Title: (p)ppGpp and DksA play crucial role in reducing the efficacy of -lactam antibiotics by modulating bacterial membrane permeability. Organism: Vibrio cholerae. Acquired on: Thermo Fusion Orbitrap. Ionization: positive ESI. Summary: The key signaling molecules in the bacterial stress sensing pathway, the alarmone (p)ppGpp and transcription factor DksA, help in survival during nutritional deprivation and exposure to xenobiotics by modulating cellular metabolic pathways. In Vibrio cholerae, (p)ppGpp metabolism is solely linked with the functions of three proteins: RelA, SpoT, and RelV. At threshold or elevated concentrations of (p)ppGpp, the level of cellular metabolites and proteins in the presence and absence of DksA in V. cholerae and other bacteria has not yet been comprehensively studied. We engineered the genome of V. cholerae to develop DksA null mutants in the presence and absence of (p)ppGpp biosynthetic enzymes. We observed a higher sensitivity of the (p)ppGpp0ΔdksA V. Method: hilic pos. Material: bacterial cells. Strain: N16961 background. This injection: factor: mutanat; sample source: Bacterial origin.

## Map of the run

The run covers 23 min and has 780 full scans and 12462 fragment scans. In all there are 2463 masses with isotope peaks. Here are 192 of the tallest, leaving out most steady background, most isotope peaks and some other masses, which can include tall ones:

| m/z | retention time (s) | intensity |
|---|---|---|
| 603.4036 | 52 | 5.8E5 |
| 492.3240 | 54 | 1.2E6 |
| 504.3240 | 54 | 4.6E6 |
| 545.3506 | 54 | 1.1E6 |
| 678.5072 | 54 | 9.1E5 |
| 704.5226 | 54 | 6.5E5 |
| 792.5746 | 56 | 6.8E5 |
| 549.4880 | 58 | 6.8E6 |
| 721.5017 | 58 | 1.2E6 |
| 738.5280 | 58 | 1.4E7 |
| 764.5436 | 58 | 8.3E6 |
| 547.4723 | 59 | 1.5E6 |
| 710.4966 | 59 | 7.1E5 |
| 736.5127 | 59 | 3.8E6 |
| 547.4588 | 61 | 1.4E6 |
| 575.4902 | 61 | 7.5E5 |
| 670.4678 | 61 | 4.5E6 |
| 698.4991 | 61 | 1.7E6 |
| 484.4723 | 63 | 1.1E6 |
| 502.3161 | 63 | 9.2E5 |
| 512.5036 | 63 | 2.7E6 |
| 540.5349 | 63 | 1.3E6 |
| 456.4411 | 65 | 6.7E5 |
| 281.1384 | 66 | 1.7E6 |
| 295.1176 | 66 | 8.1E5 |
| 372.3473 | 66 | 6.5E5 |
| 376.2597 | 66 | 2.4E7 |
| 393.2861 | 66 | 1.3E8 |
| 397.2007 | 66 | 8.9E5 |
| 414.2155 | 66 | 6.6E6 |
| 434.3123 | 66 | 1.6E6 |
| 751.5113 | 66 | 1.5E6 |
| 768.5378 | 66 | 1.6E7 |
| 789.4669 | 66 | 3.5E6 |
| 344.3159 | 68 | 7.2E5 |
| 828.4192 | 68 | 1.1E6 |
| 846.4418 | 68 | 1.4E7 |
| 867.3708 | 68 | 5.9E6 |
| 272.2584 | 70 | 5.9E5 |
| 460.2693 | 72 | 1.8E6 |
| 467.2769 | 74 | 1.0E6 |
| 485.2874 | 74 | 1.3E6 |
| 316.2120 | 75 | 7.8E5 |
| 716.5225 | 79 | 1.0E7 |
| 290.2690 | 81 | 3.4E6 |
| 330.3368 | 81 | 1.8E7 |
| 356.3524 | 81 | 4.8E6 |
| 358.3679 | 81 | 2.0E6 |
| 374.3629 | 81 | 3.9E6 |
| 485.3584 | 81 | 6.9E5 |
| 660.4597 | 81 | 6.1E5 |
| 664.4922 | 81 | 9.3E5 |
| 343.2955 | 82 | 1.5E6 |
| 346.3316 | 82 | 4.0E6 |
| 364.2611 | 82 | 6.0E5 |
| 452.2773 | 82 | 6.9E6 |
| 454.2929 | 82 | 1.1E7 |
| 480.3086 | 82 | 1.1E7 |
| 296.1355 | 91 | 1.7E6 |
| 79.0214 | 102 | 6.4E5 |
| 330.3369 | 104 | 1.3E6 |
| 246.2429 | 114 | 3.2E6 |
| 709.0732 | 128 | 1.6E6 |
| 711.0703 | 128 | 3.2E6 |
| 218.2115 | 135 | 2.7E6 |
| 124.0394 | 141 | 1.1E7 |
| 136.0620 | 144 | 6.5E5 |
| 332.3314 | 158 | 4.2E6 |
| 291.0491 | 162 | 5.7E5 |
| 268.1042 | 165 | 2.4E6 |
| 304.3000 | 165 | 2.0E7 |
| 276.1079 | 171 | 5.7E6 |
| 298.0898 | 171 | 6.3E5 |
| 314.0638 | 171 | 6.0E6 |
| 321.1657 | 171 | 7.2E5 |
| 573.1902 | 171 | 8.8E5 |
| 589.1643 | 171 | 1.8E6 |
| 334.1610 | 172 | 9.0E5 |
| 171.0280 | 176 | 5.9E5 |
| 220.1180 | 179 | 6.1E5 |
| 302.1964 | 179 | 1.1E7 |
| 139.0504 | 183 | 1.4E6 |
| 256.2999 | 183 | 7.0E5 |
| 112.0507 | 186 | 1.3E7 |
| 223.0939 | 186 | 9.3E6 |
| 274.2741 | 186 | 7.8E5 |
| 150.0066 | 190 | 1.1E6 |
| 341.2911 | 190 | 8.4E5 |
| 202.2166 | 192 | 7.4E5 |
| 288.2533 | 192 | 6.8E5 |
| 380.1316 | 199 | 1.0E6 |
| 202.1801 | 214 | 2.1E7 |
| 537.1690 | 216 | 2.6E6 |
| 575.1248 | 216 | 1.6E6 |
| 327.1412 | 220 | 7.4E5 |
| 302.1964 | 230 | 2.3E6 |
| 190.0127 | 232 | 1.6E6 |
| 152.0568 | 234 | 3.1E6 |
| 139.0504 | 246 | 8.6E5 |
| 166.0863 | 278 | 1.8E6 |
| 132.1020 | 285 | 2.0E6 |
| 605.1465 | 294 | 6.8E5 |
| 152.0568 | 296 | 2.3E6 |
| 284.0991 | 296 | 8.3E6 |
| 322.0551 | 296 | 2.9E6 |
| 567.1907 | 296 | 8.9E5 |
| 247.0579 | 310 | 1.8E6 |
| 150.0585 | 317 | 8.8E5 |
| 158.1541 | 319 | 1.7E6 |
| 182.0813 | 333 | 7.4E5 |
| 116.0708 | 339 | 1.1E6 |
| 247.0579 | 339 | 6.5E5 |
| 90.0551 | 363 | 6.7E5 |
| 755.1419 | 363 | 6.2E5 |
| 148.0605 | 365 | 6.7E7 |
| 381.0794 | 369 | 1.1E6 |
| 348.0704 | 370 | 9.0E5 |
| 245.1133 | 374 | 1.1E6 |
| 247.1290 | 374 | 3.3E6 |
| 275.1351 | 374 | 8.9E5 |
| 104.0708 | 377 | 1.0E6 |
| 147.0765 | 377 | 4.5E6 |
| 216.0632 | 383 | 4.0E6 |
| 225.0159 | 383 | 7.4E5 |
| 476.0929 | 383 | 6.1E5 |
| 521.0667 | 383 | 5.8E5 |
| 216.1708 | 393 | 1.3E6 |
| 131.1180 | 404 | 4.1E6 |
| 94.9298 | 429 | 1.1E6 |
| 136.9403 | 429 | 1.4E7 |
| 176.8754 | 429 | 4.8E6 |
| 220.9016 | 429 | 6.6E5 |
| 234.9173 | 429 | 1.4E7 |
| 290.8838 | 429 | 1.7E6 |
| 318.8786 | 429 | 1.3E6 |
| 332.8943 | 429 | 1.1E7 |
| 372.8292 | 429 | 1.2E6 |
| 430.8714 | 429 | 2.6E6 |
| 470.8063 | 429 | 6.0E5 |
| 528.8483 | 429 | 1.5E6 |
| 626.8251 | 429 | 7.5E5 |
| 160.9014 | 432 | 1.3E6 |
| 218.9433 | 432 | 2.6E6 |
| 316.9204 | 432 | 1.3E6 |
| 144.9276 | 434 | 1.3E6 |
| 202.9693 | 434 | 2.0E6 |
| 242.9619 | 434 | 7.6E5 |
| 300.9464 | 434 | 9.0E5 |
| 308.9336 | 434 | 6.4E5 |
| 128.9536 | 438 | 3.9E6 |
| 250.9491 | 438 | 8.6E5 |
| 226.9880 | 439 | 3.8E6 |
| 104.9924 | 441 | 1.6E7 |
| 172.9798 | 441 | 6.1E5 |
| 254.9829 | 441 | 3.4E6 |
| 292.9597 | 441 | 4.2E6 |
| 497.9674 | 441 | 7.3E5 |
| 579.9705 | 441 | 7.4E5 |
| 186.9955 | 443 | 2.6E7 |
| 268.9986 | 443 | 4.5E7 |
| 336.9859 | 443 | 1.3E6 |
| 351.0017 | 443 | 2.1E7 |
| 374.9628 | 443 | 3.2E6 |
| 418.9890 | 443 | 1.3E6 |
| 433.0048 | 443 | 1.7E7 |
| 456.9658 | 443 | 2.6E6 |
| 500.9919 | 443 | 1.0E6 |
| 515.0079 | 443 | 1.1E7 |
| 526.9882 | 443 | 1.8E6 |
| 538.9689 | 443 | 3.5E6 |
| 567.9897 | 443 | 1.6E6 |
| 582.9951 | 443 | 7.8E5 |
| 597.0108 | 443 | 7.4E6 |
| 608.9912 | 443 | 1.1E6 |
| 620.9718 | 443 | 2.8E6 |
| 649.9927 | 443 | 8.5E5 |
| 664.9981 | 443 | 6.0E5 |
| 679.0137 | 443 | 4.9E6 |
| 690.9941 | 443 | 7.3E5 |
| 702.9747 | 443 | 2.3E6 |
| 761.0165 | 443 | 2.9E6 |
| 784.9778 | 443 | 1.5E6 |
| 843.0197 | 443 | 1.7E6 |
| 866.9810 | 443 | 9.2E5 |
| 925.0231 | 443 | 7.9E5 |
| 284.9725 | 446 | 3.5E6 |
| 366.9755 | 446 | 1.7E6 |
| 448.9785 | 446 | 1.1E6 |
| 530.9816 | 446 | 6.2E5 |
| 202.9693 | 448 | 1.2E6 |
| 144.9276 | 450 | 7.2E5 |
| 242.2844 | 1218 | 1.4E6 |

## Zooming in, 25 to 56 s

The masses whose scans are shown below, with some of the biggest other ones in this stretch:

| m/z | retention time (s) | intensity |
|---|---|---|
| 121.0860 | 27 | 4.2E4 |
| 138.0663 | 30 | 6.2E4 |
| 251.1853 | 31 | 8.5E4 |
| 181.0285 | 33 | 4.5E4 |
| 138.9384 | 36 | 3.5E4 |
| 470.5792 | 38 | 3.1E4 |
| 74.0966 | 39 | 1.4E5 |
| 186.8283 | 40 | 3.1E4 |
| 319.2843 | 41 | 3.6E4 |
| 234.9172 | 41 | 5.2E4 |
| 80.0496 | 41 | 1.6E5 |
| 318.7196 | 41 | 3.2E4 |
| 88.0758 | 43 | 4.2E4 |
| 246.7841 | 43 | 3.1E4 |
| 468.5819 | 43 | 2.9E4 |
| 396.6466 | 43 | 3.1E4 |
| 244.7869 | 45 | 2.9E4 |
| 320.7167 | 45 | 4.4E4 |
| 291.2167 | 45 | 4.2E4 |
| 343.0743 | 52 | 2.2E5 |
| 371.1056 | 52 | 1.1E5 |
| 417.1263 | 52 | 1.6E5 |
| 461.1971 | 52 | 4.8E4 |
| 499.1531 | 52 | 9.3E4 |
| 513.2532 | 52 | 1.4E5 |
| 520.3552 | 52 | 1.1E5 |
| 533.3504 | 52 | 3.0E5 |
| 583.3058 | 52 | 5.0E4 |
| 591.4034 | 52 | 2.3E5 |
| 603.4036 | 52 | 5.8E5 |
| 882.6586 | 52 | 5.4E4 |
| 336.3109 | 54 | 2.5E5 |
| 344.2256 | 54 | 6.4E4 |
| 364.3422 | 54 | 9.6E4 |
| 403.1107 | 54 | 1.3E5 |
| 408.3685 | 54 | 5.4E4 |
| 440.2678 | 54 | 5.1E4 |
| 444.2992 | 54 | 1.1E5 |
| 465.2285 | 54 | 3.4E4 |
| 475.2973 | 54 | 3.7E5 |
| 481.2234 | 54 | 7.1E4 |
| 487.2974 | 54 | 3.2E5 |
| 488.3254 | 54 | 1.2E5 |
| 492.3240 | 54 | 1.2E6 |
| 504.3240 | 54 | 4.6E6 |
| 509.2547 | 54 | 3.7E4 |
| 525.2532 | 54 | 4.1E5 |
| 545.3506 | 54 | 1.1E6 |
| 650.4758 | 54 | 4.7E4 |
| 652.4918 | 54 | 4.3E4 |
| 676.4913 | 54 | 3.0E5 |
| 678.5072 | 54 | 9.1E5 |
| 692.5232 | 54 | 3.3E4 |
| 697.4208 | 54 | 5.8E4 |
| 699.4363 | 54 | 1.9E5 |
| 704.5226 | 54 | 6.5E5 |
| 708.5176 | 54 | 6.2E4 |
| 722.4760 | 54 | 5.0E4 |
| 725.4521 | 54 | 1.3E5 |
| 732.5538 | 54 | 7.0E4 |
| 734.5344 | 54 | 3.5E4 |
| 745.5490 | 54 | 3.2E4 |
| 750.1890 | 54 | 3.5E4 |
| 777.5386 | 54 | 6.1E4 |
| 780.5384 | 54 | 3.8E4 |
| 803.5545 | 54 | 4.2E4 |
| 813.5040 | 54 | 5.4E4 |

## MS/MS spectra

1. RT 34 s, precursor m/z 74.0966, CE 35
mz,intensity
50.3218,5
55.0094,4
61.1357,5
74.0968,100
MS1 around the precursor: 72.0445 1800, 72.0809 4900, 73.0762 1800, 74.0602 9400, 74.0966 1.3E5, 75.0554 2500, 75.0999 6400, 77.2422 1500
Ion formula C4H12N+; adduct and structure open. May be an in-source fragment.

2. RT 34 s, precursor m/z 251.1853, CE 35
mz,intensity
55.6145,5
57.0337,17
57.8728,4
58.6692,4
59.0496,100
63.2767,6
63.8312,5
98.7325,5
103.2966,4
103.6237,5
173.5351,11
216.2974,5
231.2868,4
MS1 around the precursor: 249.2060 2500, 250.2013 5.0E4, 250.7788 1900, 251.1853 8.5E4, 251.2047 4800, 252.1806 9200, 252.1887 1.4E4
Ion formula C12H27O5+; adduct and structure open.
Possible structures for C12H26O5 [M+H]+ (probability): Tetrapropylene glycol, CC(O)COC(C)COC(C)COC(C)CO (41%); CC(O)COC(C)COCC(C)OCC(C)O (20%); CCC(O)OC(C)COCC(C)OC(O)CC (7%); other (32%)
Fragment ions: 57.0337 C3H5O+; 59.0496 C3H7O+

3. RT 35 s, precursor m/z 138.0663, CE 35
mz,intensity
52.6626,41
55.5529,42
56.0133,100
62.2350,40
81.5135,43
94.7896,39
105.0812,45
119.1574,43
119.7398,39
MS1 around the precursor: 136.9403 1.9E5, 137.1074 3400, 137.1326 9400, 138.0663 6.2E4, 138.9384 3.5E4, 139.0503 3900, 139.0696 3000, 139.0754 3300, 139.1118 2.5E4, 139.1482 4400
Ion formula C6H8N3O+; adduct and structure open. Some main peaks are unassigned, so the spectrum may be mixed.

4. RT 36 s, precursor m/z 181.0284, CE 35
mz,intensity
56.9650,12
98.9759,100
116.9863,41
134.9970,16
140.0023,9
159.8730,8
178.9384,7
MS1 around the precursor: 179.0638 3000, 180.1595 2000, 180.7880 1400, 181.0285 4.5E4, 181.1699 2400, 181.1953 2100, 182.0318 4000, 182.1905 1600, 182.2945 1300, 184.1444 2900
Reads as inorganic or metal-containing ion.

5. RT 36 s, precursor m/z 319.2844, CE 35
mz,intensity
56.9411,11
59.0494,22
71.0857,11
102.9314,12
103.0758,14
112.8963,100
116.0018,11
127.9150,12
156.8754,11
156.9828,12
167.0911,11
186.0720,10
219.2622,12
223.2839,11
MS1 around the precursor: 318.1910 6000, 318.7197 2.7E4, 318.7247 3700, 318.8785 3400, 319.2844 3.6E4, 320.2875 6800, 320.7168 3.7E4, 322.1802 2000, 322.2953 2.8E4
Unknown.

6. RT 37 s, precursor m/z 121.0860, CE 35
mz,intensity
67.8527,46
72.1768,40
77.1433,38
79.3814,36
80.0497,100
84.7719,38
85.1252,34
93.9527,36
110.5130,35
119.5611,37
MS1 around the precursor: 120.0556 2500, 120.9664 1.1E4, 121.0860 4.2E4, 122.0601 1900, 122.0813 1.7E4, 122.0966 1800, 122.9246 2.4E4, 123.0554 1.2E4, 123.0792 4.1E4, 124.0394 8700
Tentative composition C5H13O3+. This scan alone may not settle the call. Some main peaks are unassigned, so the spectrum may be mixed.

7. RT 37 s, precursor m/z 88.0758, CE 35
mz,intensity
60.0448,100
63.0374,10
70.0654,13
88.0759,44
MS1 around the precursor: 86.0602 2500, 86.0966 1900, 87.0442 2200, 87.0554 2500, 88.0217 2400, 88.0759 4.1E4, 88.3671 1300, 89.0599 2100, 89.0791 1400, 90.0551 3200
C4H10NO+; most likely C4H9NO as [M+H]+. No structure assigned.
Fragment ions: 60.0448 C2H6NO+; 70.0654 C4H8N+; 88.0759 C4H10NO+ precursor

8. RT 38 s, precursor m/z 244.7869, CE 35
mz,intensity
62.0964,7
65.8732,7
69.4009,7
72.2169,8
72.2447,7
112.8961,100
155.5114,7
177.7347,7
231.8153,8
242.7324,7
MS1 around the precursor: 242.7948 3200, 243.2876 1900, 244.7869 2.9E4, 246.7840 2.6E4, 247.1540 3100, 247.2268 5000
Reads as inorganic or metal-containing ion. This scan alone may not settle the call.

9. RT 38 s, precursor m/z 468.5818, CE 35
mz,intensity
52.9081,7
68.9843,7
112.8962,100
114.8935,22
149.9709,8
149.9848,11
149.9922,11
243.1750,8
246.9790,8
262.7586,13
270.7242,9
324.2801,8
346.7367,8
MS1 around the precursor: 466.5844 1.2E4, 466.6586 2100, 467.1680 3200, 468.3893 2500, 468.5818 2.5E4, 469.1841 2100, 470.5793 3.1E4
Reads as inorganic or metal-containing ion.

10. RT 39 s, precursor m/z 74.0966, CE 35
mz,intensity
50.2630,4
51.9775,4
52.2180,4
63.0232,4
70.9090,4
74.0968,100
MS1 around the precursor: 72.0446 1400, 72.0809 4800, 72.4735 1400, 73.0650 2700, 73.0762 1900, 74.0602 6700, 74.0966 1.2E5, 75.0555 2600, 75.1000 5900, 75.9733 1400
Tentative composition C4H12N+.

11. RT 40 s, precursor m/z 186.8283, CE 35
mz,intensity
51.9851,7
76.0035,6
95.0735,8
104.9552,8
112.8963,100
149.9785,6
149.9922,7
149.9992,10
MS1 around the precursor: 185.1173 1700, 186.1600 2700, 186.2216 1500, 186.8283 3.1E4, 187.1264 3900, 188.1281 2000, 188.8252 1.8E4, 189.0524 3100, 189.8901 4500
Reads as inorganic or metal-containing ion.

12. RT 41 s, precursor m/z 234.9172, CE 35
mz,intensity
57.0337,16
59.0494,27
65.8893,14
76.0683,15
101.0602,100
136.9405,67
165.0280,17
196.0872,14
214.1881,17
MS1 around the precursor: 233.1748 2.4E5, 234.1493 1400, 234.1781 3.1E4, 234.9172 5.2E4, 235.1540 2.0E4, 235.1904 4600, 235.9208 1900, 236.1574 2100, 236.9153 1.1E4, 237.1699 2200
Losses from the precursor: H3PO4 to 136.9405. The spectrum may be mixed.

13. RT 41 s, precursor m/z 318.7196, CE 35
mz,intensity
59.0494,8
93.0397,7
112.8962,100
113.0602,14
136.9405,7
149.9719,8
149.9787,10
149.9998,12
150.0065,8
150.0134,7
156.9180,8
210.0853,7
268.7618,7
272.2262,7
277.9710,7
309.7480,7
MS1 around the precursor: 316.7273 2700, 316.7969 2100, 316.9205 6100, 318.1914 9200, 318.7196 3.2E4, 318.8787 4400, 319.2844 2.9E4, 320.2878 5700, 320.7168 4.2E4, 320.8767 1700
Reads as inorganic or metal-containing ion. The spectrum may be mixed.

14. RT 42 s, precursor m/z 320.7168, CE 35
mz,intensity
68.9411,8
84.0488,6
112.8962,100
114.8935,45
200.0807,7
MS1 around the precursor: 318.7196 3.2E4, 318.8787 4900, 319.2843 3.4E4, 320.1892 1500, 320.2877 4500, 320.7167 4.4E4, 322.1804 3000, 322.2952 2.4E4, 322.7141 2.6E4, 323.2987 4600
Reads as inorganic or metal-containing ion.

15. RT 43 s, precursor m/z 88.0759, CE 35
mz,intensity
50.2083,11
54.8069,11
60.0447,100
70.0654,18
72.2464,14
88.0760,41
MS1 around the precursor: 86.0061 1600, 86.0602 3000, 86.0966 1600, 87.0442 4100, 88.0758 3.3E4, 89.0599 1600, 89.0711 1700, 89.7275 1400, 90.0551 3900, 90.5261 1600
C4H10NO+; most likely C4H9NO as [M+H]+. No structure assigned.
Possible structures for C4H9NO [M+H]+ (probability): N-ethylacetamide, CCNC(C)=O (27%); Butyramide, CCCC(N)=O (8%); other (65%)
Fragment ions: 60.0447 C2H6NO+; 70.0654 C4H8N+; 88.0760 C4H10NO+ precursor

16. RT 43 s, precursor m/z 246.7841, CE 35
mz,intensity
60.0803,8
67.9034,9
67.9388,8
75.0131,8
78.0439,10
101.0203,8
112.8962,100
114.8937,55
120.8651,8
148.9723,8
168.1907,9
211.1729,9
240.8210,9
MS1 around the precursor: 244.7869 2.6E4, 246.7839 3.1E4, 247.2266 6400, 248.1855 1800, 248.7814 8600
Reads as inorganic or metal-containing ion. This scan alone may not settle the call.

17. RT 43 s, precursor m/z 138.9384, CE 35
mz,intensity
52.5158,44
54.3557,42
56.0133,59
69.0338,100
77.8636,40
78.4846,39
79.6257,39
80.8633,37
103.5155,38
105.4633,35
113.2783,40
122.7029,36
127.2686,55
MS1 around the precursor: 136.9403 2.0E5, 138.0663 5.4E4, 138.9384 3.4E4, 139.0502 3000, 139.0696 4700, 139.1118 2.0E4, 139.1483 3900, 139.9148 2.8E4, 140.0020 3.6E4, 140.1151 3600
Tentative composition C4HClNaS+. This scan alone may not settle the call. Some main peaks are unassigned, so the spectrum may be mixed. The spectrum may be mixed.

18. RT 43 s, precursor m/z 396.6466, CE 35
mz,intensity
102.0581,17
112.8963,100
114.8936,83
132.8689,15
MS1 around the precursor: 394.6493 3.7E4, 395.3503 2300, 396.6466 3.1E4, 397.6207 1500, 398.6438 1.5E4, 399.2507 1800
Reads as inorganic or metal-containing ion.

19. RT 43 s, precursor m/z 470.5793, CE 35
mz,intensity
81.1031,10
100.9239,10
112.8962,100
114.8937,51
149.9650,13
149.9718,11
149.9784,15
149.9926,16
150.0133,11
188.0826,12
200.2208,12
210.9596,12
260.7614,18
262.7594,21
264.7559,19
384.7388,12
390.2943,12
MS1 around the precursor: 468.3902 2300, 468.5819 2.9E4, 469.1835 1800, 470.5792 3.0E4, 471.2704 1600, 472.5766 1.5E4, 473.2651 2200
Reads as inorganic or metal-containing ion.

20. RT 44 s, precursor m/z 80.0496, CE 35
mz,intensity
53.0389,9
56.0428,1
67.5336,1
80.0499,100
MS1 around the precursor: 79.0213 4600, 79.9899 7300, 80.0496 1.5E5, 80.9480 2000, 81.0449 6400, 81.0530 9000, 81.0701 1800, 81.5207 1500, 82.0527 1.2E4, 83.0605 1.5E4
Ion formula C5H6N+; adduct and structure open.
Fragment ions: 53.0389 C4H5+; 80.0499 C5H6N+ precursor

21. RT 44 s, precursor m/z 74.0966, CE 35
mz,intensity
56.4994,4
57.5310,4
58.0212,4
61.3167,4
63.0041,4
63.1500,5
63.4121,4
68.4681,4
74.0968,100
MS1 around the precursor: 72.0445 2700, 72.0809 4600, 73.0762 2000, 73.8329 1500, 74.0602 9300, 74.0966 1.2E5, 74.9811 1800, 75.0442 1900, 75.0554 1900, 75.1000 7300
Tentative composition C4H12N+. May be an in-source fragment.

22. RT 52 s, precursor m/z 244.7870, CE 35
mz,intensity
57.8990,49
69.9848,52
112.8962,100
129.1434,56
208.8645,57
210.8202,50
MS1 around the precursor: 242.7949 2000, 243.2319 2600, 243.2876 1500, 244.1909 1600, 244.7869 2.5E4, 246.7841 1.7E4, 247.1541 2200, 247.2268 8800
Reads as inorganic or metal-containing ion.

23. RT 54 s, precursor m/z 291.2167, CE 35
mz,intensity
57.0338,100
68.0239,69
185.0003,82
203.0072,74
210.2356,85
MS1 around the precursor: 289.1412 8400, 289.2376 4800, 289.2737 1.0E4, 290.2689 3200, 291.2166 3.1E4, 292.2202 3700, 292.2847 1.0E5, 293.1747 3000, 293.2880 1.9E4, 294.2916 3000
Tentative composition C15H31O5+. Some main peaks are unassigned, so the spectrum may be mixed.

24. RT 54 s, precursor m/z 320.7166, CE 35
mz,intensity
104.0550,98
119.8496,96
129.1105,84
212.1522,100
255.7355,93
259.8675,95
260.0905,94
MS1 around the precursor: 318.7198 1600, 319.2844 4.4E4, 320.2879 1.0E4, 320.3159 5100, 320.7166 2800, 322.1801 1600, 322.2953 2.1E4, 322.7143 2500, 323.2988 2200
Reads as inorganic or metal-containing ion. This scan alone may not settle the call. The spectrum may be mixed.

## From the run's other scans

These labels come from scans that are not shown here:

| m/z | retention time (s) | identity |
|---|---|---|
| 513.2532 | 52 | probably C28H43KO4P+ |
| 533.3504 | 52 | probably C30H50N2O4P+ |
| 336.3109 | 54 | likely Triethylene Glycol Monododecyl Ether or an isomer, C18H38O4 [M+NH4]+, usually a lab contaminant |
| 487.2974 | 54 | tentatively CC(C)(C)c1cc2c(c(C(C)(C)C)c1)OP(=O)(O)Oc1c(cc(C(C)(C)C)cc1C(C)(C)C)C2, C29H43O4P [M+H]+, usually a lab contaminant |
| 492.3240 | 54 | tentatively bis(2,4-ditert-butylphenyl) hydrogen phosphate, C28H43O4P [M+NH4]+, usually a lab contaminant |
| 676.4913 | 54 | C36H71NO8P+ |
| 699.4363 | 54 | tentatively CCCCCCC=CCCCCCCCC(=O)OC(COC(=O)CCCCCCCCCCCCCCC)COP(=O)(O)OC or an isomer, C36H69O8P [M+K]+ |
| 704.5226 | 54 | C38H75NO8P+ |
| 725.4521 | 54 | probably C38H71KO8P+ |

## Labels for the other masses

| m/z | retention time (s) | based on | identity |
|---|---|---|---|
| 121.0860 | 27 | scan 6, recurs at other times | tentatively C5H13O3+ (the spectrum may be mixed) (perhaps background, or a peak's tail) |
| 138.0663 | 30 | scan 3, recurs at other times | probably C6H8N3O+ (the spectrum may be mixed) (perhaps background, or a peak's tail) |
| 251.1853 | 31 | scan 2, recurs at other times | C12H27O5+ (perhaps background, or a peak's tail) |
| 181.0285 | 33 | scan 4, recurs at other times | probably an inorganic or metal-containing ion (perhaps background, or a peak's tail) |
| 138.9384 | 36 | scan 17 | tentatively C4HClNaS+ (the spectrum may be mixed) |
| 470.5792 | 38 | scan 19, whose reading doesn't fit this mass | unknown |
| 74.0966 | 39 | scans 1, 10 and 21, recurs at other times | probably C4H12N+ (perhaps background, or a peak's tail) |
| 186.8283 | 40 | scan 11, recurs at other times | probably an inorganic or metal-containing ion (perhaps background, or a peak's tail) |
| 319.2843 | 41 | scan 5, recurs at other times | unknown (perhaps background, or a peak's tail) |
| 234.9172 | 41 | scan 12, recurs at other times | unknown (perhaps background, or a peak's tail) |
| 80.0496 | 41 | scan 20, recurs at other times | C5H6N+ (perhaps background, or a peak's tail) |
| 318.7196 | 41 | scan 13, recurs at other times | probably an inorganic or metal-containing ion (perhaps background, or a peak's tail) |
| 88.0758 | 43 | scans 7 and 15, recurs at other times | probably C4H9NO [M+H]+ (perhaps background, or a peak's tail) |
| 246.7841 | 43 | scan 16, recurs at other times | probably an inorganic or metal-containing ion (perhaps background, or a peak's tail) |
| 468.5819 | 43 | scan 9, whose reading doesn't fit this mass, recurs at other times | unknown (perhaps background, or a peak's tail) |
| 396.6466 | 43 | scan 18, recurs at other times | probably an inorganic or metal-containing ion (perhaps background, or a peak's tail) |
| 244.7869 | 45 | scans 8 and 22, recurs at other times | probably an inorganic or metal-containing ion (perhaps background, or a peak's tail) |
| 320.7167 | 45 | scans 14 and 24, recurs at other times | probably an inorganic or metal-containing ion (perhaps background, or a peak's tail) |
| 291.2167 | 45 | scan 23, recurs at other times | tentatively C15H31O5+ (the spectrum may be mixed) (perhaps background, or a peak's tail) |
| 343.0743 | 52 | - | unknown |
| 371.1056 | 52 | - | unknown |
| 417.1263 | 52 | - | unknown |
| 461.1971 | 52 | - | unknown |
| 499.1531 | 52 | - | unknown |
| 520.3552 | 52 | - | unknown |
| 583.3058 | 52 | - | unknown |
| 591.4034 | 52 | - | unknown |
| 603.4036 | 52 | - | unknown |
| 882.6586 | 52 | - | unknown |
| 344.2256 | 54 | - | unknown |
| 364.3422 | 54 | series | probably an ethoxylated polymer, one of a series with steps of C2H4O |
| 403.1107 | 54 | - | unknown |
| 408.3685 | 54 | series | probably an ethoxylated polymer, one of a series with steps of C2H4O |
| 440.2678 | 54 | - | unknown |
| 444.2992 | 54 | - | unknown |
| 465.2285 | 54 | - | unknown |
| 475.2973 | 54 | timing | probably [M+H]+ of the molecule that gives 492.3240 (C28H43O4P), usually a lab contaminant |
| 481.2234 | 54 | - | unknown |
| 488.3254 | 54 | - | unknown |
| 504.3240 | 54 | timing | probably [M+NH4]+ of the molecule that gives 487.2974 (C29H43O4P), usually a lab contaminant |
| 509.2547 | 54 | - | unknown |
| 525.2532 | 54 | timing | probably [M+K]+ of the molecule that gives 487.2974 (C29H43O4P), usually a lab contaminant |
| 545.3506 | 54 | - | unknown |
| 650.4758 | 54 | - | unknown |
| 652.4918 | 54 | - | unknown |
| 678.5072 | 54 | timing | probably [M+NH4]+ of the molecule that gives 699.4363 (C36H69O8P) |
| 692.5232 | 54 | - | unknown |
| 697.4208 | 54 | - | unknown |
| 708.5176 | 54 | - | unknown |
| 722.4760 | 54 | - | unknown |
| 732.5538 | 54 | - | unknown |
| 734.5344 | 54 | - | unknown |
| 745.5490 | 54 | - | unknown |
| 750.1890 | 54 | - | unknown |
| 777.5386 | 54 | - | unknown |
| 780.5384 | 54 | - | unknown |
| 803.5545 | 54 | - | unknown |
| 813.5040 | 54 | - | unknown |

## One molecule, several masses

- At 54 s, 2 masses probably come from one molecule, tentatively bis(2,4-ditert-butylphenyl) hydrogen phosphate (C28H43O4P), usually a lab contaminant: 492.3240 [M+NH4]+ and 475.2973 [M+H]+.
- At 54 s, 3 masses probably come from one molecule, tentatively CC(C)(C)c1cc2c(c(C(C)(C)C)c1)OP(=O)(O)Oc1c(cc(C(C)(C)C)cc1C(C)(C)C)C2 (C29H43O4P), usually a lab contaminant: 487.2974 [M+H]+, 504.3240 [M+NH4]+ and 525.2532 [M+K]+.
- At 54 s, 2 masses probably come from one molecule, tentatively CCCCCCC=CCCCCCCCC(=O)OC(COC(=O)CCCCCCCCCCCCCCC)COP(=O)(O)OC or an isomer (C36H69O8P): 699.4363 [M+K]+ and 678.5072 [M+NH4]+.